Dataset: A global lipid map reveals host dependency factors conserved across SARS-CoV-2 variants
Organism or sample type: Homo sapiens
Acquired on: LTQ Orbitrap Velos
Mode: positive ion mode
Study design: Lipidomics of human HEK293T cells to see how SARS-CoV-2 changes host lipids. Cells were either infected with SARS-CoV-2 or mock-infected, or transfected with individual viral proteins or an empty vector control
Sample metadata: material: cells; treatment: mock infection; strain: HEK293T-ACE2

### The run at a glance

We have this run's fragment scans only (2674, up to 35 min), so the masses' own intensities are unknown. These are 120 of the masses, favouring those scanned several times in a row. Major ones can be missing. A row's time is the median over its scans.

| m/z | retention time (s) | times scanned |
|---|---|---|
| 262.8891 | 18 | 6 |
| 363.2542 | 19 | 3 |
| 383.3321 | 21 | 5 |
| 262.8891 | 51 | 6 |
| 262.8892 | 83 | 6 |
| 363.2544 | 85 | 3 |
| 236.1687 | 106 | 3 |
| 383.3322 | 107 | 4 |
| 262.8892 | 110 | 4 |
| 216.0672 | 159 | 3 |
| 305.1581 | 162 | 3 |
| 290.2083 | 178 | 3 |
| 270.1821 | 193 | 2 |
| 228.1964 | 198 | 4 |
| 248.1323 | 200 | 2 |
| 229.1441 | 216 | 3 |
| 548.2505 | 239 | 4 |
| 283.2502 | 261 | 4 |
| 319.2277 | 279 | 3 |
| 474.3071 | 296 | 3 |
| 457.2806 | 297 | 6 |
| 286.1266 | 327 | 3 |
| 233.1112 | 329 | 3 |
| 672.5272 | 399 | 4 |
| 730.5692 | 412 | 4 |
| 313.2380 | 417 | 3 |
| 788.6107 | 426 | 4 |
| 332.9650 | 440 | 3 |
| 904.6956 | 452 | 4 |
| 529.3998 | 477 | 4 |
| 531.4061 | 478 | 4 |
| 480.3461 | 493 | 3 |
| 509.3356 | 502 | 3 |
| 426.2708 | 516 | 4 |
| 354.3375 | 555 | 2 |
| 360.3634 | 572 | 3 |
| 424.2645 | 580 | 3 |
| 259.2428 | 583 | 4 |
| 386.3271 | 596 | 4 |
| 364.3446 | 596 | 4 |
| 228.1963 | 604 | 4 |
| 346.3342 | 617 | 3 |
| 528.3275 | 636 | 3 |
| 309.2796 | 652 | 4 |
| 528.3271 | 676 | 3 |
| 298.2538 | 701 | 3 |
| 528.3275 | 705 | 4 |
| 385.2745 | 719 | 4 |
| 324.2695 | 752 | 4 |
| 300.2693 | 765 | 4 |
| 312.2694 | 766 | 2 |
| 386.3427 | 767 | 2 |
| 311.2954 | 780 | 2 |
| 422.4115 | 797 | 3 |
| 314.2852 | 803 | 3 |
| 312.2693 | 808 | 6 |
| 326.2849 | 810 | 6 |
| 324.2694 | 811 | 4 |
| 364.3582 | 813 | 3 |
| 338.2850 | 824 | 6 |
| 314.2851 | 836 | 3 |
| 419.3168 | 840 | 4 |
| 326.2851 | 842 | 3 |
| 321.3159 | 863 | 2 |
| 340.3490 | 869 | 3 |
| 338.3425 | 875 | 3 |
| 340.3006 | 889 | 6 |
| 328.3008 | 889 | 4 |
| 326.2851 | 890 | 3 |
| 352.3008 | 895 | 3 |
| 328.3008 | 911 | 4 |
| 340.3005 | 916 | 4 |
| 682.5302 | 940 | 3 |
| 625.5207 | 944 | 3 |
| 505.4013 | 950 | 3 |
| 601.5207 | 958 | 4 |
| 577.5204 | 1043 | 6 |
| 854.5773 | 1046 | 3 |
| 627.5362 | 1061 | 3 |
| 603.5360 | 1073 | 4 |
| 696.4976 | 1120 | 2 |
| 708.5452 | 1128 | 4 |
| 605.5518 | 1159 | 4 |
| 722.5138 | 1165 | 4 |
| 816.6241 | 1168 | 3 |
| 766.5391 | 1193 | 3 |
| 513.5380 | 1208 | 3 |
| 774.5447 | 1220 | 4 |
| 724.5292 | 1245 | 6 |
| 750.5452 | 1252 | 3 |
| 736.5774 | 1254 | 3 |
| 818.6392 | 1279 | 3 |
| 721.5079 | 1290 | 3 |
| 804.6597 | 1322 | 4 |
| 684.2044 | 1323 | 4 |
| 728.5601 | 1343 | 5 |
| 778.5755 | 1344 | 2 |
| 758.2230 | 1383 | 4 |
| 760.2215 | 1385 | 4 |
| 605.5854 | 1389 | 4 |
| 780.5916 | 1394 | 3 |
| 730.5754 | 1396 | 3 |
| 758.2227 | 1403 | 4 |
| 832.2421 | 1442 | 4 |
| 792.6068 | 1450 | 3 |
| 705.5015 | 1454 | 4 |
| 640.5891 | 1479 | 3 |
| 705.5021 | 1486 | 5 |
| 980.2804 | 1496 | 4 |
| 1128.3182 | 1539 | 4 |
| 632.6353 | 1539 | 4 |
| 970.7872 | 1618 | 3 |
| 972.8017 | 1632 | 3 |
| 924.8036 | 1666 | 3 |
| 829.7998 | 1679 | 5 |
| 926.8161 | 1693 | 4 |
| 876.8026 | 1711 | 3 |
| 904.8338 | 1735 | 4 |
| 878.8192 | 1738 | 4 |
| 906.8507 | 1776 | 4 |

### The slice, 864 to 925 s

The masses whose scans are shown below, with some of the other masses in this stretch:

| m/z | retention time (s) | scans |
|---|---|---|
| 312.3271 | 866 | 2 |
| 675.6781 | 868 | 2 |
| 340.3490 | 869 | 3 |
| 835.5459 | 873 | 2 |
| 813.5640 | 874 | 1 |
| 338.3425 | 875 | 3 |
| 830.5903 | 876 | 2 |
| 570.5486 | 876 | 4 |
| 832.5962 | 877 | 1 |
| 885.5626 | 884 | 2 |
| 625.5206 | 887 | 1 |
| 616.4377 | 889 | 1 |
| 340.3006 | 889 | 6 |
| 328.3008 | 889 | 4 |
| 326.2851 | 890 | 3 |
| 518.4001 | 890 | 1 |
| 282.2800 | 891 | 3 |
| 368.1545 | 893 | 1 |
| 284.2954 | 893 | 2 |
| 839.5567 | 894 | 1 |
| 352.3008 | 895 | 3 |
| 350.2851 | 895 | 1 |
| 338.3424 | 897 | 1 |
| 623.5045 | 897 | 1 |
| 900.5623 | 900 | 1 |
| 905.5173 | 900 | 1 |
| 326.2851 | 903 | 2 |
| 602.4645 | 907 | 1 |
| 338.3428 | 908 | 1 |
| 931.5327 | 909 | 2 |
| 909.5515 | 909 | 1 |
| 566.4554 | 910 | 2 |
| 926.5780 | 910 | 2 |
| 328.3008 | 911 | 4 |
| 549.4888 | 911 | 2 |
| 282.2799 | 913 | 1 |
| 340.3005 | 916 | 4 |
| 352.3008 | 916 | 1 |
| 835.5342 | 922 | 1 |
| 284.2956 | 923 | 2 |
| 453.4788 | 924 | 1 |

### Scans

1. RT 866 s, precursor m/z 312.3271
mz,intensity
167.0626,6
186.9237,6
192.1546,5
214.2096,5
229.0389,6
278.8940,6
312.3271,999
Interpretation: Tentative composition C20H42NO+. A better scan would help confirm this.

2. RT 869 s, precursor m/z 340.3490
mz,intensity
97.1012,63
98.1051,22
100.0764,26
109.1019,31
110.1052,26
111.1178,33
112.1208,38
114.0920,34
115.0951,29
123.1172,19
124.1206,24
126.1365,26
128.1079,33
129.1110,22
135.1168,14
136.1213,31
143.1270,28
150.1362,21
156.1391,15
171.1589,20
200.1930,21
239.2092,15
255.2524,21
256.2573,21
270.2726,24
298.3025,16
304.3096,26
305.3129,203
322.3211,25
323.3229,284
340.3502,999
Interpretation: Ion formula C22H44NO+; adduct and structure open. What was isolated is the M+2 isotope of that ion.

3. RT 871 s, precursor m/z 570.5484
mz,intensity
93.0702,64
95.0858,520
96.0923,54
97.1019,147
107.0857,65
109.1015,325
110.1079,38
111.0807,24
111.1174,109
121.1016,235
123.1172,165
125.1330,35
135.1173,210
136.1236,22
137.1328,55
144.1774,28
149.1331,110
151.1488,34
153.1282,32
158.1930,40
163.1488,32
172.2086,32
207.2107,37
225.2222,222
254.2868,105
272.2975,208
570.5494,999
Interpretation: Formula candidates: C35H72NO4+ 0.40. By mass alone: 163.1488 C12H19+, 153.1282 C10H17O+, 151.1488 C11H19+, 149.1331 C11H17+, 137.1328 C10H17+, 135.1173 C10H15+, 125.1330 C9H17+, 123.1172 C9H15+, 121.1016 C9H13+, 111.1174 C8H15+, 109.1015 C8H13+, 107.0857 C8H11+, 97.1019 C7H13+, 95.0858 C7H11+, 93.0702 C7H9+.

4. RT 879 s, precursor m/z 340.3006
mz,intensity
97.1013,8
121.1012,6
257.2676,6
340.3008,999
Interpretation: Tentative composition C24H38N+.
Peak assignments:
- 340.3008 = precursor
- 121.1012 = C9H13+
- 97.1013 = C7H13+
Chance of each structure for C24H37N [M+H]+:
- C=C(c1ccccc1CC)N(C)C=C(C)C1CC(C)(C)CC(C)(C)C1 (0.12)
- not listed (0.88)

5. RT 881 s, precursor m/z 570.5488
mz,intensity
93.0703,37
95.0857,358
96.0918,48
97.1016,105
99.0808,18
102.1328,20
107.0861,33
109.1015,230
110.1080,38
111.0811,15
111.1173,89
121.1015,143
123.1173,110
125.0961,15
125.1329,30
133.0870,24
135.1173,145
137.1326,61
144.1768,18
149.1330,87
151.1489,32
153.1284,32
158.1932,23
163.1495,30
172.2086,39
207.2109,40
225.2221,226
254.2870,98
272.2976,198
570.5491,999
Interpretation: Formula candidates: C35H72NO4+ 0.30. By mass alone: 153.1284 C10H17O+, 151.1489 C11H19+, 149.1330 C11H17+, 137.1326 C10H17+, 135.1173 C10H15+, 125.1329 C9H17+, 123.1173 C9H15+, 121.1015 C9H13+, 111.1173 C8H15+, 109.1015 C8H13+, 107.0861 C8H11+, 99.0808 C6H11O+, 97.1016 C7H13+, 95.0857 C7H11+, 93.0703 C7H9+.

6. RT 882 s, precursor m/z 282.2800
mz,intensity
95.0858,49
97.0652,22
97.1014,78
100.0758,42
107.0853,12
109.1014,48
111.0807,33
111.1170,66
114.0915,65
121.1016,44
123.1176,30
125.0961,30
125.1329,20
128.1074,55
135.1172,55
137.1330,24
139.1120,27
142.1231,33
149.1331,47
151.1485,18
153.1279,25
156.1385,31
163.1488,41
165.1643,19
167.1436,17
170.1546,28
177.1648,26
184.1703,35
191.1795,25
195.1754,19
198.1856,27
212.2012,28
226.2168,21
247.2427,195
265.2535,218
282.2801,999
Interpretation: A weak lead: FA 18:1 amide, C18H35NO, [M+H]+.
Peak assignments:
- 282.2801 = precursor
- 265.2535 = C18H33O+
- 247.2427 = C18H31+
- 226.2168 = C14H28NO+
- 212.2012 = C13H26NO+
- 198.1856 = C12H24NO+
- 195.1754 = C13H23O+
- 184.1703 = C11H22NO+
- 170.1546 = C10H20NO+
- 167.1436 = C11H19O+
- 165.1643 = C12H21+
- 156.1385 = C9H18NO+
- 153.1279 = C10H17O+
- 151.1485 = C11H19+
- 149.1331 = C11H17+
- 142.1231 = C8H16NO+
- 139.1120 = C9H15O+
- 137.1330 = C10H17+
- 135.1172 = C10H15+
- 128.1074 = C7H14NO+
- 125.1329 = C9H17+
- 125.0961 = C8H13O+
- 123.1176 = C9H15+
- 121.1016 = C9H13+
- 114.0915 = C6H12NO+
- 111.1170 = C8H15+
- 111.0807 = C7H11O+
- 109.1014 = C8H13+
- 107.0853 = C8H11+
- 100.0758 = C5H10NO+
- 97.1014 = C7H13+
- 97.0652 = C6H9O+
- 95.0858 = C7H11+

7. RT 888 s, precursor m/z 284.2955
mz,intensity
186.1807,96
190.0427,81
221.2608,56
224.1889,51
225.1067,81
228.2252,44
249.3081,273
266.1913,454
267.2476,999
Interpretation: Tentative composition C18H38NO+. Some main peaks are unassigned, so the spectrum may be mixed.

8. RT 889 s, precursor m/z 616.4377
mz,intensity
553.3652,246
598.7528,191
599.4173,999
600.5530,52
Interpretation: Ion formula C40H58NO4+; adduct and structure open. A better scan would help confirm this.

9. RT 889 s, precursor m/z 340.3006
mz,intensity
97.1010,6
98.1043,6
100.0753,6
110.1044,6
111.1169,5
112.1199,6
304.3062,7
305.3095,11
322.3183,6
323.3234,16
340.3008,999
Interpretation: Ion formula C24H38N+; adduct and structure open. A better scan would help confirm this.

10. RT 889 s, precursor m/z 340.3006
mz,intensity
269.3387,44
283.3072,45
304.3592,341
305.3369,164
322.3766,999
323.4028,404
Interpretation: Ion formula C24H38N+; adduct and structure open. A better scan would help confirm this. Some main peaks are unassigned, so the spectrum may be mixed.

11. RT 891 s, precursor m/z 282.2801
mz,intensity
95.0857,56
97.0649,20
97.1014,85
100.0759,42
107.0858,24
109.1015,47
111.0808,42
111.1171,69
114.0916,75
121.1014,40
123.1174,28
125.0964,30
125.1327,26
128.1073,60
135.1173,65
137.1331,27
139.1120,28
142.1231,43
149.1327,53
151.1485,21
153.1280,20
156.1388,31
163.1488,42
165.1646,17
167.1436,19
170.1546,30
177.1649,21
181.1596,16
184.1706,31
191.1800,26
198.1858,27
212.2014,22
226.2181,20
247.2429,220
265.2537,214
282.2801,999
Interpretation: A weak lead: FA 18:1 amide, C18H35NO, [M+H]+.
Peak assignments:
- 282.2801 = precursor
- 265.2537 = C18H33O+
- 247.2429 = C18H31+
- 226.2181 = C14H28NO+
- 212.2014 = C13H26NO+
- 198.1858 = C12H24NO+
- 184.1706 = C11H22NO+
- 181.1596 = C12H21O+
- 170.1546 = C10H20NO+
- 167.1436 = C11H19O+
- 165.1646 = C12H21+
- 156.1388 = C9H18NO+
- 153.1280 = C10H17O+
- 151.1485 = C11H19+
- 149.1327 = C11H17+
- 142.1231 = C8H16NO+
- 139.1120 = C9H15O+
- 137.1331 = C10H17+
- 135.1173 = C10H15+
- 128.1073 = C7H14NO+
- 125.1327 = C9H17+
- 125.0964 = C8H13O+
- 123.1174 = C9H15+
- 121.1014 = C9H13+
- 114.0916 = C6H12NO+
- 111.1171 = C8H15+
- 111.0808 = C7H11O+
- 109.1015 = C8H13+
- 107.0858 = C8H11+
- 100.0759 = C5H10NO+
- 97.1014 = C7H13+
- 97.0649 = C6H9O+
- 95.0857 = C7H11+

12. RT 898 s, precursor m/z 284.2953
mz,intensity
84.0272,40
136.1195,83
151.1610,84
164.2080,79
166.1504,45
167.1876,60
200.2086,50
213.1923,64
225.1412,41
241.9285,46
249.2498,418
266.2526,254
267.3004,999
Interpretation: Tentative composition C18H38NO+. Some main peaks are unassigned, so the spectrum may be mixed.

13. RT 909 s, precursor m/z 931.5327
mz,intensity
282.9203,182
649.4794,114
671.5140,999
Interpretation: Ion C49H81NaO13P+, likely [M+Na]+ of C49H81O13P; structure open. Class: Glycerophospholipids. A better scan would help confirm this.
Peak assignments:
- 671.5140 = C40H73NaO4P+
- 649.4794 = C33H71NaO8P+

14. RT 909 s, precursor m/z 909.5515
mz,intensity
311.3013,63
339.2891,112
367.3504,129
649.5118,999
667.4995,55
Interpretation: Elutes with scan 13, and the two masses fit one molecule, C49H81O13P, as [M+Na]+ there and [M+H]+ here. Likely the lipid PI 40:7 (C49H81O13P, [M+H]+).

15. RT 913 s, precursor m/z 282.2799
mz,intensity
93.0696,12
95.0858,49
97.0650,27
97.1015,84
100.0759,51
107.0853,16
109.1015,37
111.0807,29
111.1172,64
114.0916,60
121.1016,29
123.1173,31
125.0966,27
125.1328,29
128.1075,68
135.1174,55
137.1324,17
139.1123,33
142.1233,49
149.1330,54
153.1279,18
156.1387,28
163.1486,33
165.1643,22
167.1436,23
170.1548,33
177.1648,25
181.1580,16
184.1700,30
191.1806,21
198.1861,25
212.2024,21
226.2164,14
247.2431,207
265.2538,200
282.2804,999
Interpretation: A weak lead: FA 18:1 amide, C18H35NO, [M+H]+.
Peak assignments:
- 282.2804 = precursor
- 265.2538 = C18H33O+
- 247.2431 = C18H31+
- 226.2164 = C14H28NO+
- 212.2024 = C13H26NO+
- 198.1861 = C12H24NO+
- 184.1700 = C11H22NO+
- 170.1548 = C10H20NO+
- 167.1436 = C11H19O+
- 165.1643 = C12H21+
- 156.1387 = C9H18NO+
- 153.1279 = C10H17O+
- 149.1330 = C11H17+
- 142.1233 = C8H16NO+
- 139.1123 = C9H15O+
- 137.1324 = C10H17+
- 135.1174 = C10H15+
- 128.1075 = C7H14NO+
- 125.1328 = C9H17+
- 125.0966 = C8H13O+
- 123.1173 = C9H15+
- 121.1016 = C9H13+
- 114.0916 = C6H12NO+
- 111.1172 = C8H15+
- 111.0807 = C7H11O+
- 109.1015 = C8H13+
- 107.0853 = C8H11+
- 100.0759 = C5H10NO+
- 97.1015 = C7H13+
- 97.0650 = C6H9O+
- 95.0858 = C7H11+
- 93.0696 = C7H9+

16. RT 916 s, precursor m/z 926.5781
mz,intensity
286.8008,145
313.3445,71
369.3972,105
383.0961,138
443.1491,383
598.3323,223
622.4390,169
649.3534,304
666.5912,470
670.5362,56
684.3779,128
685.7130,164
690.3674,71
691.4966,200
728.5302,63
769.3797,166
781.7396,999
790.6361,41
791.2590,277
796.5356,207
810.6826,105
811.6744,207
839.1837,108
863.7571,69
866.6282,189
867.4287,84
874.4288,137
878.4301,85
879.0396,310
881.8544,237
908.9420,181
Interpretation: Appears at about the same time as scan 13, and the two masses fit one molecule, C49H81O13P, as [M+Na]+ there and [M+NH4]+ here. So this ion is probably C49H85NO13P+.

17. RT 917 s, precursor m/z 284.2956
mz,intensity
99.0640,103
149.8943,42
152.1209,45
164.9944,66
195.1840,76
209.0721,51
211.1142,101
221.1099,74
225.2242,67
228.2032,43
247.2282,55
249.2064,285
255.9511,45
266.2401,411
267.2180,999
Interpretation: Tentative composition C18H38NO+. Some main peaks are unassigned, so the spectrum may be mixed.

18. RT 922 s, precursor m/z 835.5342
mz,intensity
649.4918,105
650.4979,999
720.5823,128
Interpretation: A weak lead: PI 34:2, C43H79O13P, [M+H]+. A better scan would help confirm this.
Peak assignments:
- 649.4918 = C35H69O10+

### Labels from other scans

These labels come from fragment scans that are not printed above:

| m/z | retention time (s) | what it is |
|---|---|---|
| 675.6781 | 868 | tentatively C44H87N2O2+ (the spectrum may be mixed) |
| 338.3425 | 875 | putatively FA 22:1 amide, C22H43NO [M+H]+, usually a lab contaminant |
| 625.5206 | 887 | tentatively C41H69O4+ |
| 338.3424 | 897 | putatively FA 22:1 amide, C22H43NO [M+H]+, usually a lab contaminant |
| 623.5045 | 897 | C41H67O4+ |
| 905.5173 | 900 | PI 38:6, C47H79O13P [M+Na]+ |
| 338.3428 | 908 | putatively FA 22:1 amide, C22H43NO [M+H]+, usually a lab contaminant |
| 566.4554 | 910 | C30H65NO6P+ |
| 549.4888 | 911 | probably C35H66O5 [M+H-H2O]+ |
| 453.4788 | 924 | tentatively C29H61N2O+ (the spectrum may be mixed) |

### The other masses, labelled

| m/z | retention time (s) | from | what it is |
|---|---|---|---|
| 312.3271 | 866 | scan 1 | tentatively C20H42NO+ |
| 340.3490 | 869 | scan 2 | perhaps an isotope peak of C22H44NO+ |
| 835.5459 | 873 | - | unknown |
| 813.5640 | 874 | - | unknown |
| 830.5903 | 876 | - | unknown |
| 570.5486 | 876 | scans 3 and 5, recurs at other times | unknown (perhaps background, or a peak's tail) |
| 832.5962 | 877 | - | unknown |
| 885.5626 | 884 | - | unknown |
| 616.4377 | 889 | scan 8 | probably C40H58NO4+ |
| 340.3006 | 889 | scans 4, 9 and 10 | tentatively C24H38N+ |
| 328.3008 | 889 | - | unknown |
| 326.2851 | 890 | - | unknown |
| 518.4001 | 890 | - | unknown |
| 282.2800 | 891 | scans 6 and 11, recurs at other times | tentatively FA 18:1 amide, C18H35NO [M+H]+, usually a lab contaminant (perhaps background, or a peak's tail) |
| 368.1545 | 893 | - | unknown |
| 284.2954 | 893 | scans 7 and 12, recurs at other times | tentatively C18H38NO+ (the spectrum may be mixed) (perhaps background, or a peak's tail) |
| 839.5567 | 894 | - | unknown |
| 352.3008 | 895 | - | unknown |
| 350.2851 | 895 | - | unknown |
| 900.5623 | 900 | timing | probably [M+NH4]+ of the molecule that gives 905.5173 (PI 38:6) |
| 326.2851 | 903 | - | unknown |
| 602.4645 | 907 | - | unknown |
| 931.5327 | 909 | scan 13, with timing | probably [M+Na]+ of the molecule that gives 909.5515 (likely PI 40:7) |
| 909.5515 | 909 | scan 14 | likely PI 40:7, C49H81O13P [M+H]+ |
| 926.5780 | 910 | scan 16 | tentatively C49H85NO13P+ (the spectrum may be mixed) |
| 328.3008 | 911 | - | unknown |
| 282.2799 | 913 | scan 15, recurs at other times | tentatively FA 18:1 amide, C18H35NO [M+H]+, usually a lab contaminant (perhaps background, or a peak's tail) |
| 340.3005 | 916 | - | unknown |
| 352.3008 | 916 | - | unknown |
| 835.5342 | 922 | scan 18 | tentatively PI 34:2, C43H79O13P [M+H]+ |
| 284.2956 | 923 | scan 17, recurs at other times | tentatively C18H38NO+ (the spectrum may be mixed) (perhaps background, or a peak's tail) |

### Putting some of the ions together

- At 900 s, 2 masses probably come from one molecule, PI 38:6 (C47H79O13P): 905.5173 [M+Na]+ and 900.5623 [M+NH4]+.
- At 909 s, 2 masses probably come from one molecule, likely PI 40:7 (C49H81O13P): 909.5515 [M+H]+ and 931.5327 [M+Na]+.